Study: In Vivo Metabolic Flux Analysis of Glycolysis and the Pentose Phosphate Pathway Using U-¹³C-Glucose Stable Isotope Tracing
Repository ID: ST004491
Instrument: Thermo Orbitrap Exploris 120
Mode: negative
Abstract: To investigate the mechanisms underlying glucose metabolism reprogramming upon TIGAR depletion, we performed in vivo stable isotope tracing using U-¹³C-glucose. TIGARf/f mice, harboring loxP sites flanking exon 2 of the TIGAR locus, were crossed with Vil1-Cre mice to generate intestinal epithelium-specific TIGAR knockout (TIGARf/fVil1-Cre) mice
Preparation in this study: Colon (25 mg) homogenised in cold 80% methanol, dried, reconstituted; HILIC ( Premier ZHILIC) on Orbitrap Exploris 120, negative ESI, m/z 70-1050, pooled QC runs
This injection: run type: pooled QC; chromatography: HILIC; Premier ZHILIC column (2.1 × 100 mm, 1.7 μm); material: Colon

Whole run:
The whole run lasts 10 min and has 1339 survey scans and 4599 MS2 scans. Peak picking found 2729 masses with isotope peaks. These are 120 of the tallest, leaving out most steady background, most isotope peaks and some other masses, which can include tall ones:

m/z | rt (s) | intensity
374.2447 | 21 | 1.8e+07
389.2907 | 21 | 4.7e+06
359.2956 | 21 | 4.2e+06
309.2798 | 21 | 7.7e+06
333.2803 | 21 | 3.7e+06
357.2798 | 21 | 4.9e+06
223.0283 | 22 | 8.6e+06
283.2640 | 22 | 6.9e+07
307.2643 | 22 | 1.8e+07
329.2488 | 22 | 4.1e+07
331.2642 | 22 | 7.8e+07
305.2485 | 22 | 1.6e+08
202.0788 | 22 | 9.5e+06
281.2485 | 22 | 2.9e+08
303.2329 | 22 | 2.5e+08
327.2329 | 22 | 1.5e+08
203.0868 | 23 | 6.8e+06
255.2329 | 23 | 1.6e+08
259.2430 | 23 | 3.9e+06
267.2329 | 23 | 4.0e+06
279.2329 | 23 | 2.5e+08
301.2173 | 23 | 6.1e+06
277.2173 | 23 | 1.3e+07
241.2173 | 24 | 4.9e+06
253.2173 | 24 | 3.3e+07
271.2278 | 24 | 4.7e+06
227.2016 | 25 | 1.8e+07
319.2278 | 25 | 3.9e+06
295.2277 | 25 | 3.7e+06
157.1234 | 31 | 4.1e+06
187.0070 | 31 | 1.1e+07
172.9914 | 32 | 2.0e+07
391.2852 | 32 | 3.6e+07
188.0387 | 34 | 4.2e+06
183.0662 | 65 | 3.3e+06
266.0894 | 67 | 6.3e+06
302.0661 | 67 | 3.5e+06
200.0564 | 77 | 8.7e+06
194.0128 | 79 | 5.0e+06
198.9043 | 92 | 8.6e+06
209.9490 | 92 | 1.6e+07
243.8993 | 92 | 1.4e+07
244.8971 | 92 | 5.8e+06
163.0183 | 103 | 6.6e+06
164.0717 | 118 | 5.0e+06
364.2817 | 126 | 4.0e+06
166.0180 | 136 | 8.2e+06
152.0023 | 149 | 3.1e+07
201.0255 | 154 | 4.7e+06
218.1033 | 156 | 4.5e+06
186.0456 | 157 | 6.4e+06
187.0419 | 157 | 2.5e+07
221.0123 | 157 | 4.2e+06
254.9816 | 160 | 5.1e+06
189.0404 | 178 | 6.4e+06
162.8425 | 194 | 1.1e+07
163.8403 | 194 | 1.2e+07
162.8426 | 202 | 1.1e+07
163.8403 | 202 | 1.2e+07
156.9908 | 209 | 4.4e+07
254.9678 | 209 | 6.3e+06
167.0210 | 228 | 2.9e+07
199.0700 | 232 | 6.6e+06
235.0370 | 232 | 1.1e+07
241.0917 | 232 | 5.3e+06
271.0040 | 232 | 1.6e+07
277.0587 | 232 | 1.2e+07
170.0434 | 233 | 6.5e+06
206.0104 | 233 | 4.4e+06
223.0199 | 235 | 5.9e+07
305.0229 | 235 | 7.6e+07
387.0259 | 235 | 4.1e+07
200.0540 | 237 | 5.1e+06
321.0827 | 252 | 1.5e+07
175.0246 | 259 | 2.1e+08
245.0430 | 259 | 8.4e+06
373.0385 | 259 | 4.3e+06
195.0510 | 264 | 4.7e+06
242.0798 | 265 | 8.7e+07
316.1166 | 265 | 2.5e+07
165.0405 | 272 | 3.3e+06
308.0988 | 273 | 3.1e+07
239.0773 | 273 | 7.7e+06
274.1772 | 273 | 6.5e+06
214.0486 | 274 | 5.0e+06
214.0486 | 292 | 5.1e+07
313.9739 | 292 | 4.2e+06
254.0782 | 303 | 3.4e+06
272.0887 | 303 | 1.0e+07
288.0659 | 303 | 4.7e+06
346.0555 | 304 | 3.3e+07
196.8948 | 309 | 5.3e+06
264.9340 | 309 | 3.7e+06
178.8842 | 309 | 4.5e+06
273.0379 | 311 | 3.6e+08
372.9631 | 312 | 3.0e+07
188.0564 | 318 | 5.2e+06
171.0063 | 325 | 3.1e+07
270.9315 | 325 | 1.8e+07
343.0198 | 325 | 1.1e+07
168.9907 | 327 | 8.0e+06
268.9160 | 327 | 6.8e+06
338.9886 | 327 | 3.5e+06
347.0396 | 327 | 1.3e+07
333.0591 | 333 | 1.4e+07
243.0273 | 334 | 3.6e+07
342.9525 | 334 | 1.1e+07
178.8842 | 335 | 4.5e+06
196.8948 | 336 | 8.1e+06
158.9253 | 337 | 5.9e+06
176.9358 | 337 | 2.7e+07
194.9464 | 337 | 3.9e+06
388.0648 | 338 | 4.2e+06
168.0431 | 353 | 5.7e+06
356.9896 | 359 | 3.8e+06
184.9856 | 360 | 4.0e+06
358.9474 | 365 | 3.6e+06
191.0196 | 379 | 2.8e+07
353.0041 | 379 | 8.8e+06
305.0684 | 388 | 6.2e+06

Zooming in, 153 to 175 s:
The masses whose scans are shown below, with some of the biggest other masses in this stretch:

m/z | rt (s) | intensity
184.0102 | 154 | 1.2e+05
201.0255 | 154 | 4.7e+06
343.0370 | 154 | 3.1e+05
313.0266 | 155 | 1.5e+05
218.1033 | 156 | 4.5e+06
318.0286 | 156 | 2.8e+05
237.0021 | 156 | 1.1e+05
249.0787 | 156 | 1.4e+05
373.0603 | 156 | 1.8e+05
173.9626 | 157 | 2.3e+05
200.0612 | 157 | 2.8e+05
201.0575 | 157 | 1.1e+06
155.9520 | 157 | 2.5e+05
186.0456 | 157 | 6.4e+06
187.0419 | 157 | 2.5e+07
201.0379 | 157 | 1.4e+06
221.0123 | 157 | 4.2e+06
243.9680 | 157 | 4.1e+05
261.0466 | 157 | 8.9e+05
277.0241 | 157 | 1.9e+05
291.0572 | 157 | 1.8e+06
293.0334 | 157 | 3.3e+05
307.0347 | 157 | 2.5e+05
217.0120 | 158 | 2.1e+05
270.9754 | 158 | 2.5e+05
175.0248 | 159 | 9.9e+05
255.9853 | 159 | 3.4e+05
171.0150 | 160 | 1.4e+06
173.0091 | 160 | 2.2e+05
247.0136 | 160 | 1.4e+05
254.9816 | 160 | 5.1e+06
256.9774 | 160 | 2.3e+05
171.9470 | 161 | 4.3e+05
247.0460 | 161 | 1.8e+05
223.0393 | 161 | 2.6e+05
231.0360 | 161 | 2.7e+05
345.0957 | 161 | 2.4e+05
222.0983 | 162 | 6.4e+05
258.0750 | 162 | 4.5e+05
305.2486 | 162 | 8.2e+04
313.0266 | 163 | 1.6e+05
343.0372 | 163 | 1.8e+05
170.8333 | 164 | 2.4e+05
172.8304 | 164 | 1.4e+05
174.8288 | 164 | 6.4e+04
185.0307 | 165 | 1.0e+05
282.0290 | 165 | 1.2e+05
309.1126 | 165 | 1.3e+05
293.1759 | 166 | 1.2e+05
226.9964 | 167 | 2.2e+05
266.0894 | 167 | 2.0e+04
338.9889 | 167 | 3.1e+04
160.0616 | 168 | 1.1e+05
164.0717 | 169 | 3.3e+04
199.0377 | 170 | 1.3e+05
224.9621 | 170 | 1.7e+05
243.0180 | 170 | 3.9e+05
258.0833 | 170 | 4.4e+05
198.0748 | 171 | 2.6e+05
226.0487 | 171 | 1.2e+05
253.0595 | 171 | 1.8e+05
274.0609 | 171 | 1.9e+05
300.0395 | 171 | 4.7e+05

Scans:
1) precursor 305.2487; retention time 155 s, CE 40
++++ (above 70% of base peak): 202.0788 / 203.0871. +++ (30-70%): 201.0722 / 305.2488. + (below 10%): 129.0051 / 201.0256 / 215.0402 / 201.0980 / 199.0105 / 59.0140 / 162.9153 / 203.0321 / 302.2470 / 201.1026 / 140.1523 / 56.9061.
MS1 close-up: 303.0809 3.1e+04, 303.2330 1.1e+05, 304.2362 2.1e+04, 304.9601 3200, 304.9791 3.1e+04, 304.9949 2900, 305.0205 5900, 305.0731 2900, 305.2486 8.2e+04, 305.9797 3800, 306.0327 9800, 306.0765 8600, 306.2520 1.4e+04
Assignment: Ion C20H33O2-, likely [M-H]- of C20H34O2; structure open. Some main peaks are unassigned, so the spectrum may be mixed.

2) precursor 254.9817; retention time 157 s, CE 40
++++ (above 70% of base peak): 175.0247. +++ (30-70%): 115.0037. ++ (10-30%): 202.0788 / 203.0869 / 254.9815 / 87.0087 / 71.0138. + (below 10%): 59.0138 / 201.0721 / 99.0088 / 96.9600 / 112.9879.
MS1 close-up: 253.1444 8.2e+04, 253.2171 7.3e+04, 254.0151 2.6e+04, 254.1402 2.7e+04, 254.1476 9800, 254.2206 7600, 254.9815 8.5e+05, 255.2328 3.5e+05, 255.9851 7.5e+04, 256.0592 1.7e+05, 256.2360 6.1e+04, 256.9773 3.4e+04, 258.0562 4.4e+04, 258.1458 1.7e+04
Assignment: Ion C6H7O9S-, likely [M-H]- of C6H8O9S; structure open. (p = 0.97).
Candidates for C6H8O9S [M-H]-, with the chance of each:
ascorbic acid 2-sulfate, O=C1OC(C(O)CO)C(O)=C1OS(=O)(=O)O 9%
Ascorbic acid 3-sulfate, O=C1OC(C(O)CO)C(OS(=O)(=O)O)=C1O 9%
not listed 82%
Fragment ions:
59.0138 = C2H3O2-
71.0138 = C3H3O2-
87.0087 = C3H3O3-
115.0037 = C4H3O4-
175.0247 = C6H7O6- (SO3 lost)
254.9815 = C6H7O9S- (precursor)

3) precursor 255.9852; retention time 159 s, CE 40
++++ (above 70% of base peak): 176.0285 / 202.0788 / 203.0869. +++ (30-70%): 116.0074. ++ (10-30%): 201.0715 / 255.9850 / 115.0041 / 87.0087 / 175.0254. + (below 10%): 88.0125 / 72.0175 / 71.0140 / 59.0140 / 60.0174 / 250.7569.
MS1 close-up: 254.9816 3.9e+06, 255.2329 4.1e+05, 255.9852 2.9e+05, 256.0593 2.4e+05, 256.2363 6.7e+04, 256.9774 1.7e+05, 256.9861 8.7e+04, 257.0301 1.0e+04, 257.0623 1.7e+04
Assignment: Composition C6H7O9S-; not identified further. The selected precursor is its M+1 isotope peak. The spectrum may be mixed.

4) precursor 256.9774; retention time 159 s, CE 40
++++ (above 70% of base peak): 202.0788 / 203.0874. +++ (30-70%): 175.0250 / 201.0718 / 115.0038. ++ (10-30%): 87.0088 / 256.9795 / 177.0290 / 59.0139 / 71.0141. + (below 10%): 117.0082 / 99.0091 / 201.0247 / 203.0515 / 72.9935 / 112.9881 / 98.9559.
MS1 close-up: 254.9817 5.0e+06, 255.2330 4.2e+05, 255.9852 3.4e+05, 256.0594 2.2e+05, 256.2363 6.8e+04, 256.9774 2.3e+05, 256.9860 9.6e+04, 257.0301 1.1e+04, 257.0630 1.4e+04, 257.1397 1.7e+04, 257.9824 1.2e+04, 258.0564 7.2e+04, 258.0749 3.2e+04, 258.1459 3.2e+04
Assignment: Low-mass fragments fit 115.0038 C4H3O4-, 99.0091 C4H3O3-, 87.0088 C3H3O3-, 71.0141 C3H3O2-.

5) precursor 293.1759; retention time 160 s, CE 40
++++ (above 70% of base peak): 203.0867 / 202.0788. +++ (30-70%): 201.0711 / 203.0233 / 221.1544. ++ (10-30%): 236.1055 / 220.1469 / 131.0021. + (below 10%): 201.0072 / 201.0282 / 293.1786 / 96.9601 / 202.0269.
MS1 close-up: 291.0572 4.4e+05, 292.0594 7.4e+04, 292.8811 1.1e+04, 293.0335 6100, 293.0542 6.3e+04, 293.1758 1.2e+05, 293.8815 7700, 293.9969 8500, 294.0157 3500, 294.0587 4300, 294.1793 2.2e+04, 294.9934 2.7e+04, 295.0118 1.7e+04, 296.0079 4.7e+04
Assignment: Tentative composition C17H25O4-. Some main peaks are unassigned, so the spectrum may be mixed.

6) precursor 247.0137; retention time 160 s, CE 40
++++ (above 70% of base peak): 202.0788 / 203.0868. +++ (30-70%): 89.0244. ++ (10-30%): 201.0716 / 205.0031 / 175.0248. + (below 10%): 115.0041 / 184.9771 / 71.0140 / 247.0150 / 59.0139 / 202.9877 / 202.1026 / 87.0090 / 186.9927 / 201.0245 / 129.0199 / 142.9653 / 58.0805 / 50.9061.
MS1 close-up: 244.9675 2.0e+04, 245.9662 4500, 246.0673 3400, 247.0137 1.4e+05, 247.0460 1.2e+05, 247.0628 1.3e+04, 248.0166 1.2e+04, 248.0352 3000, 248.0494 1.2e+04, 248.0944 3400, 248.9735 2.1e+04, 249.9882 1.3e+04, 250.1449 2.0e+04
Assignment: Neutral losses: C2H2O to 205.0031. Low-mass fragments fit 115.0041 C4H3O4-, 89.0244 C3H5O3-, 71.0140 C3H3O2-, 59.0139 C2H3O2-.

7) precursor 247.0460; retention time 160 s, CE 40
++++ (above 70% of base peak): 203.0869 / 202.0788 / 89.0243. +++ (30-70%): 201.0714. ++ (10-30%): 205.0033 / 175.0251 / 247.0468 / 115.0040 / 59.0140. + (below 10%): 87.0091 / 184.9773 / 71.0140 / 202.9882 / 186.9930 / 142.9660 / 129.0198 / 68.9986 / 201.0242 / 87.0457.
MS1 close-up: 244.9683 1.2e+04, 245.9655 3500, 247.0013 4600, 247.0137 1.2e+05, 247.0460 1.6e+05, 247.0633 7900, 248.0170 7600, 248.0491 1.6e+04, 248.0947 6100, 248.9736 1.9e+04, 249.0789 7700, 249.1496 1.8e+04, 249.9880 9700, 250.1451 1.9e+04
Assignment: Tentative composition C9H11O8-. Some main peaks are unassigned, so the spectrum may be mixed.

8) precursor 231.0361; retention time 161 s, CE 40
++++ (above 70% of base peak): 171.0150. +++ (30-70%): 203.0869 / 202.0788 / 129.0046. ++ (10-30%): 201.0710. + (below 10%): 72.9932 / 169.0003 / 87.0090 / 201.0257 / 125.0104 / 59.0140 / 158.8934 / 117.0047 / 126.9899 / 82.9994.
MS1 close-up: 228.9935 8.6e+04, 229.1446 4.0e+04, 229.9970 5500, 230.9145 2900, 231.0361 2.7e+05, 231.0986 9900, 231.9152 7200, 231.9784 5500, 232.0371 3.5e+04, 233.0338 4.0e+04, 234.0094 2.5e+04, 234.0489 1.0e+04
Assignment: Neutral losses: C2H4O2 to 171.0150.

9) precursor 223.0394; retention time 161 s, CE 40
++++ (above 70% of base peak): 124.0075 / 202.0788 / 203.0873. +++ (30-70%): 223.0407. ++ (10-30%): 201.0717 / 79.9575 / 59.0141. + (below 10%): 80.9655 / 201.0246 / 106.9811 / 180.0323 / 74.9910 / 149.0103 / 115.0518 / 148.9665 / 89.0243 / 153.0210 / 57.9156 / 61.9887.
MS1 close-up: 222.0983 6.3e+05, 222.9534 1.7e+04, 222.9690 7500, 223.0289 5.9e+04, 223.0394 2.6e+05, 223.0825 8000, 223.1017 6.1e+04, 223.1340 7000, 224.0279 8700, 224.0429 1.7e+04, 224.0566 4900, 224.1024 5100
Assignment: Ion C6H11N2O5S-, likely [M-H]- of C6H12N2O5S; structure open.

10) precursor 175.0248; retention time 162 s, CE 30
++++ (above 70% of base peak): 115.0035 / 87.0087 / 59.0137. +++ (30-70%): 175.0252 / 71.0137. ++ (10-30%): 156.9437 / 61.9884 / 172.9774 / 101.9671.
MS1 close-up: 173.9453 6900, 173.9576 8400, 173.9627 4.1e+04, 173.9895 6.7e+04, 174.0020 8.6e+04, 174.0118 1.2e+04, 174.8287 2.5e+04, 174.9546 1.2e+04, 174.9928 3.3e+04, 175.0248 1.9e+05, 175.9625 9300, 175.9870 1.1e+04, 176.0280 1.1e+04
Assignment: Elutes with scan 2, which has this ion among its fragments, so it may be a piece formed before the scan. Going by this scan only: Composition C6H7O6-; not identified further. (p = 1.00). Class: Dihydrofurans.
Fragment ions:
59.0137 = C2H3O2-
71.0137 = C3H3O2-
87.0087 = C3H3O3- (C3H4O3 lost)
115.0035 = C4H3O4- (C2H4O2 lost)
175.0252 = C6H7O6- (precursor)

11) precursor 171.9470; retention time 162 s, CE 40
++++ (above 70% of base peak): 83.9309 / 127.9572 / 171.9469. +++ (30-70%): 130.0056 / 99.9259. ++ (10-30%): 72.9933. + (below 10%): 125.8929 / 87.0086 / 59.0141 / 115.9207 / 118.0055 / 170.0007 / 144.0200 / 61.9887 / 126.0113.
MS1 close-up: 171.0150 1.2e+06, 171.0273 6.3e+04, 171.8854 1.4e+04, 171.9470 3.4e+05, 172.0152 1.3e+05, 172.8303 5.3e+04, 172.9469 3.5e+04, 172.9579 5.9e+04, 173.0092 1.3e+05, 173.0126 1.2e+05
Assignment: Likely inorganic or metal-containing ion. (p = 0.80)

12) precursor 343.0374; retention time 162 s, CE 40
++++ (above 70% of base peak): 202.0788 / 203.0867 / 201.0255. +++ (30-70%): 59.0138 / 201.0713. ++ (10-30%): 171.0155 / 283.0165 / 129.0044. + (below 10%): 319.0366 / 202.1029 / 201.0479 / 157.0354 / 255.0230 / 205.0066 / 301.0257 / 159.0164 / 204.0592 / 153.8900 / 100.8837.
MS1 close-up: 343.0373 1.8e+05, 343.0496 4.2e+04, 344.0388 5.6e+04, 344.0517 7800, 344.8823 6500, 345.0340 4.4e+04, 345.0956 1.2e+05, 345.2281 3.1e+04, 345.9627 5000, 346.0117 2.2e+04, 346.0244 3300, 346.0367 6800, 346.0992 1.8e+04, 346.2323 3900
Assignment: Neutral losses: C2H4O2 to 283.0165. Low-mass fragments fit 59.0138 C2H3O2-.

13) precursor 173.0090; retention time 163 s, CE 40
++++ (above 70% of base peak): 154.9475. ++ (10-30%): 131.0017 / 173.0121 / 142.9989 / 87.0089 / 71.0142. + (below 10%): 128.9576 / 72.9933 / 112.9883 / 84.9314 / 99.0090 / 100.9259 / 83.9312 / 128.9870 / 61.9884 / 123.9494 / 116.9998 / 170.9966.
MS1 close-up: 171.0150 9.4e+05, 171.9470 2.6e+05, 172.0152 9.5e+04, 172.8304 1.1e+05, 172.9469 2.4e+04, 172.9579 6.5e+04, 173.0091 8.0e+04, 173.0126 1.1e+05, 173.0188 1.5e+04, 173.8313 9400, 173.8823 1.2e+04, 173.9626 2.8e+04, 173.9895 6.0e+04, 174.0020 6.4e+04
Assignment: Composition C6H5O6-; not identified further. The spectrum may be mixed.

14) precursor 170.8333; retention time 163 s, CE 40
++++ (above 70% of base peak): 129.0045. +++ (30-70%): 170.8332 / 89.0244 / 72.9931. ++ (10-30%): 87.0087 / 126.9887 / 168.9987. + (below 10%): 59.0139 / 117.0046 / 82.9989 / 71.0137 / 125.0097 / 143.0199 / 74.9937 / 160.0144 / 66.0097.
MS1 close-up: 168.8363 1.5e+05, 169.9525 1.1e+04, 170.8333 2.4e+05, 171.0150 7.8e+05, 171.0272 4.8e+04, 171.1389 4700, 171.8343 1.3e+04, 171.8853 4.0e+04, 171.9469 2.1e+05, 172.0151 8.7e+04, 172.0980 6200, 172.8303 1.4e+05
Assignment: Unassigned. The spectrum may be mixed.

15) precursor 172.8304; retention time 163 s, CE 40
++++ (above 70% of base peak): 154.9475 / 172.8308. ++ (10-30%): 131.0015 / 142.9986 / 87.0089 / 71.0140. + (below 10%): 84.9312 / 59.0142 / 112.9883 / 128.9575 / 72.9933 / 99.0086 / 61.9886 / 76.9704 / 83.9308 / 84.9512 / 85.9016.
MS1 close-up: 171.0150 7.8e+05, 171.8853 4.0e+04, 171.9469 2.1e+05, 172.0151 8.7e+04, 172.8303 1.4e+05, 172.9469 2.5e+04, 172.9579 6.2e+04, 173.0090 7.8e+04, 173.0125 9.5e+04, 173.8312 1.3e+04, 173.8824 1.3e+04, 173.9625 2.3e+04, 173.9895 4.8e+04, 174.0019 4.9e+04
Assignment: No confident match or formula. The spectrum may be mixed.

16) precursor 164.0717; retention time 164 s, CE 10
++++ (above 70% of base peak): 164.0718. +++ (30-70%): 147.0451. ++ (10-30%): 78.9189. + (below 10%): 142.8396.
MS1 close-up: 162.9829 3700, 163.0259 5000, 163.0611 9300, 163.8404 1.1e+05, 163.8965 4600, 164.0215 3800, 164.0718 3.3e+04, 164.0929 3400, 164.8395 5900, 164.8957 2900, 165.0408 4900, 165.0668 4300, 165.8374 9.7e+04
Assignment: Ion C9H10NO2-, likely [M-H]- of C9H11NO2; structure open. (p = 0.81) The spectrum may be mixed.
Candidates for C9H11NO2 [M-H]-, with the chance of each:
Phenylalanine, NC(Cc1ccccc1)C(=O)O 11%
not listed 89%
Fragment ions:
147.0451 = C9H7O2- (NH3 lost)
164.0718 = C9H10NO2- (precursor)

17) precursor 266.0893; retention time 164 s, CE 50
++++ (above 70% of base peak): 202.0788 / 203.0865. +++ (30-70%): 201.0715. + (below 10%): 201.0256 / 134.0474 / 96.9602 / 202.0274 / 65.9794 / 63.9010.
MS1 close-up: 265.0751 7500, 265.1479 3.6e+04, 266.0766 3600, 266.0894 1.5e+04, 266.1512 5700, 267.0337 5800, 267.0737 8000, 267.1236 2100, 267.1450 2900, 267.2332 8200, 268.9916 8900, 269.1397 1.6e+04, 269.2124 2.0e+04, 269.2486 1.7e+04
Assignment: Tentative composition C10H12N5O4-. Some main peaks are unassigned, so the spectrum may be mixed.

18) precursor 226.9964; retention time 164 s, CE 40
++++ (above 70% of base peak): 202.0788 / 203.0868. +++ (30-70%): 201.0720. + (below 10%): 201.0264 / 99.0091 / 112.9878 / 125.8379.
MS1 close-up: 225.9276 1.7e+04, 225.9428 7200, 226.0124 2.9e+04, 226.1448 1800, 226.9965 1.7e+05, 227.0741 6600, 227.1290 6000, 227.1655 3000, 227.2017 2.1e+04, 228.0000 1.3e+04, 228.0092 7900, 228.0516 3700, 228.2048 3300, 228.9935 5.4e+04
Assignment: Composition C6H8ClO7-; not identified further. Another ion of the same compound would help confirm this. Some main peaks are unassigned, so the spectrum may be mixed.

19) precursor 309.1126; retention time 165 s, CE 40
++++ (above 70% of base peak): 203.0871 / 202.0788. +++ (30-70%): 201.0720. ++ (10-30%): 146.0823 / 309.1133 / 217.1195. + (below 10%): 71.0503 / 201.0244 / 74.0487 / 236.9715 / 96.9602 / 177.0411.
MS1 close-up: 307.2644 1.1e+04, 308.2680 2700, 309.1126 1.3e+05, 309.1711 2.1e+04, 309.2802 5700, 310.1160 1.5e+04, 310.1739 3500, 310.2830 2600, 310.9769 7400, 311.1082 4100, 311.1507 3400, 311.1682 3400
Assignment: Low-mass fragments fit 146.0823 C6H12NO3-, 71.0503 C4H7O-.

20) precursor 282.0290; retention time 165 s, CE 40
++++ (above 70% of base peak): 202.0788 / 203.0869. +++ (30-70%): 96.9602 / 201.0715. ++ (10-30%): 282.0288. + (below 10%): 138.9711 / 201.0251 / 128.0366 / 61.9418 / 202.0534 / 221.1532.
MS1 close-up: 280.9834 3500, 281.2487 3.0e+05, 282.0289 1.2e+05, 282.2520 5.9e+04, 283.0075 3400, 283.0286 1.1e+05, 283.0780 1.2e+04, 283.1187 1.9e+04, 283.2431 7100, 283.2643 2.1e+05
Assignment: Probably not a sample metabolite as such: calcium adduct ion, CaC10H12NO6-. (p = 0.62)

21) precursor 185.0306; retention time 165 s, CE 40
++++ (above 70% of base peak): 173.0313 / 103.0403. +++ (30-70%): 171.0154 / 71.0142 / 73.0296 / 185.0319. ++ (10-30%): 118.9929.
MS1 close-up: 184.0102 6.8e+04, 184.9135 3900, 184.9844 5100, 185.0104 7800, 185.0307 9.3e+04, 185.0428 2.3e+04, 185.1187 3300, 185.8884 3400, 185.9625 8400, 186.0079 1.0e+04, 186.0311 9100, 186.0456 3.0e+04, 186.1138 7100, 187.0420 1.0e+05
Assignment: No confident match or formula.

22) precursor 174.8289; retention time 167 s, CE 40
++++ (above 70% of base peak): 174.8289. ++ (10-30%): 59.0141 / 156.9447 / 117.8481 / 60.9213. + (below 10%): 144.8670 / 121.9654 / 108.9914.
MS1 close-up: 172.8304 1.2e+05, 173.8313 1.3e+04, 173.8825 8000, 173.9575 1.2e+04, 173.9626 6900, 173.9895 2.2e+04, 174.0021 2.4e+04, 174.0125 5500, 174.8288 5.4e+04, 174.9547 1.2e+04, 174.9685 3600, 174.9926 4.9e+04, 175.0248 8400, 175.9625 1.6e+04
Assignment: Likely inorganic or metal-containing ion. (p = 0.65) The spectrum may be mixed.

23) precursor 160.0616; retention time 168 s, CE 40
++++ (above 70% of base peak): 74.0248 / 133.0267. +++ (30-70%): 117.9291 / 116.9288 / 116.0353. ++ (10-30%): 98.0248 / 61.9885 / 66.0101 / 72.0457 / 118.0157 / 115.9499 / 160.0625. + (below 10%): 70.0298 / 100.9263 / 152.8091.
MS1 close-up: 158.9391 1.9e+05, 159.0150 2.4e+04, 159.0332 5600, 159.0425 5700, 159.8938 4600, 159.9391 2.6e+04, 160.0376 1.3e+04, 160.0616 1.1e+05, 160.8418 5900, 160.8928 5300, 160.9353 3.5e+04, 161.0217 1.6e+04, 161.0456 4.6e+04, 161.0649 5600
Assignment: Composition C6H10NO4-; not identified further.

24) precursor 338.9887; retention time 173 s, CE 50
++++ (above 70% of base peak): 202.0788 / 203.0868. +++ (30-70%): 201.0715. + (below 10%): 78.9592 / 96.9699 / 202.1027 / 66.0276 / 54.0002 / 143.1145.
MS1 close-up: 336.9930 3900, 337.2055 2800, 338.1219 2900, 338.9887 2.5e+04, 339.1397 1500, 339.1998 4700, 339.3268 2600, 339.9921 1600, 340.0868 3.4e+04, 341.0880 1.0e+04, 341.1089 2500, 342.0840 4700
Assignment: Tentative composition C6H13O12P2-. Some main peaks are unassigned, so the spectrum may be mixed.

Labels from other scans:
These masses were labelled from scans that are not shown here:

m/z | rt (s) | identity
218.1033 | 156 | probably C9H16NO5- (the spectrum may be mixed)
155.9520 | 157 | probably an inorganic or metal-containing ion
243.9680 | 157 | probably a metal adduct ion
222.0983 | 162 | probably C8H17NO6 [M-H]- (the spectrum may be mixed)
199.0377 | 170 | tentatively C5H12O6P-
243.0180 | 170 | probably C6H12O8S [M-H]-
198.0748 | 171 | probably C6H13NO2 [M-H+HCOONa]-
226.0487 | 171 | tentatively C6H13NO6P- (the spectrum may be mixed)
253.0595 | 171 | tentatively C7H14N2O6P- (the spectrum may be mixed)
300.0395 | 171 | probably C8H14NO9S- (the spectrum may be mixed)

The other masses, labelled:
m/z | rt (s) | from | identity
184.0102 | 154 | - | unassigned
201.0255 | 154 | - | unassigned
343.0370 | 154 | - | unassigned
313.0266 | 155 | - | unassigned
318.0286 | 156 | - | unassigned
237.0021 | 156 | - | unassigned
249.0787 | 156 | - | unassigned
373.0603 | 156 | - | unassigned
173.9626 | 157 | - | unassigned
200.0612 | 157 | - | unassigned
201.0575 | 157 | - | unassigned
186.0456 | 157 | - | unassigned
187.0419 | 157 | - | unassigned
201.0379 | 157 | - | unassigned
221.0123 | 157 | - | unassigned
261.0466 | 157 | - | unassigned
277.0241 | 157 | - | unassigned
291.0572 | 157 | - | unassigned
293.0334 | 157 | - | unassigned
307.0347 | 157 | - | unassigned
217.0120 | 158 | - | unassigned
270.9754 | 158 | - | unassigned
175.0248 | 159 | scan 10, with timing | C6H7O6-, probably an in-source fragment of the molecule that gives 254.9816 (C6H8O9S)
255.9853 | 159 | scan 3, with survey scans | probably an isotope peak of 254.9816
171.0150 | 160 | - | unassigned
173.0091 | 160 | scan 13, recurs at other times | probably C6H5O6- (the spectrum may be mixed) (perhaps background, or a peak's tail)
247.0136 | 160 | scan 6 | unassigned
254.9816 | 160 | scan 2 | probably C6H8O9S [M-H]-
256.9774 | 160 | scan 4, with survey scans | probably an isotope peak of 254.9816
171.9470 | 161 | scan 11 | probably an inorganic or metal-containing ion
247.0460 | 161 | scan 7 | tentatively C9H11O8- (the spectrum may be mixed)
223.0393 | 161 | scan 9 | probably C6H12N2O5S [M-H]-
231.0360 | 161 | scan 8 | unassigned
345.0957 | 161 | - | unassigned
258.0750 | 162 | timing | probably [M+Cl]- of the molecule that gives 222.0983 (C8H17NO6)
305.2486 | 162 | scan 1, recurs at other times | probably C20H34O2 [M-H]- (the spectrum may be mixed) (perhaps background, or a peak's tail)
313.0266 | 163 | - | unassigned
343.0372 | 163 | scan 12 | unassigned
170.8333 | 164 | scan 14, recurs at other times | unassigned (perhaps background, or a peak's tail)
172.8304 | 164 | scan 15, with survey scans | probably an isotope peak of 170.8333
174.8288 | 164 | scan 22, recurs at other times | probably an inorganic or metal-containing ion (perhaps background, or a peak's tail)
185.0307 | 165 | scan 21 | unassigned
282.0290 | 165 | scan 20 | probably a calcium adduct ion
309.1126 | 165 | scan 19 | unassigned
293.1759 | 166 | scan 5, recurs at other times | tentatively C17H25O4- (the spectrum may be mixed) (perhaps background, or a peak's tail)
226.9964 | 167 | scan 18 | probably C6H8ClO7- (the spectrum may be mixed)
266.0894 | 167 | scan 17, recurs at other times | tentatively C10H12N5O4- (the spectrum may be mixed) (perhaps background, or a peak's tail)
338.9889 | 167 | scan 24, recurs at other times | tentatively C6H13O12P2- (the spectrum may be mixed) (perhaps background, or a peak's tail)
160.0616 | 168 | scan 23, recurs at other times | probably C6H10NO4- (perhaps background, or a peak's tail)
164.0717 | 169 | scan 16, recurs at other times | probably C9H11NO2 [M-H]- (the spectrum may be mixed) (perhaps background, or a peak's tail)
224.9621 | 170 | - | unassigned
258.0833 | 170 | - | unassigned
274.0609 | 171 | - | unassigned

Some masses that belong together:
- At 160 s, 2 masses probably come from one molecule, C6H8O9S: 254.9816 [M-H]- and 175.0248 fragment.
- At 162 s, 2 masses probably come from one molecule, C8H17NO6: 222.0983 [M-H]- and 258.0750 [M+Cl]-.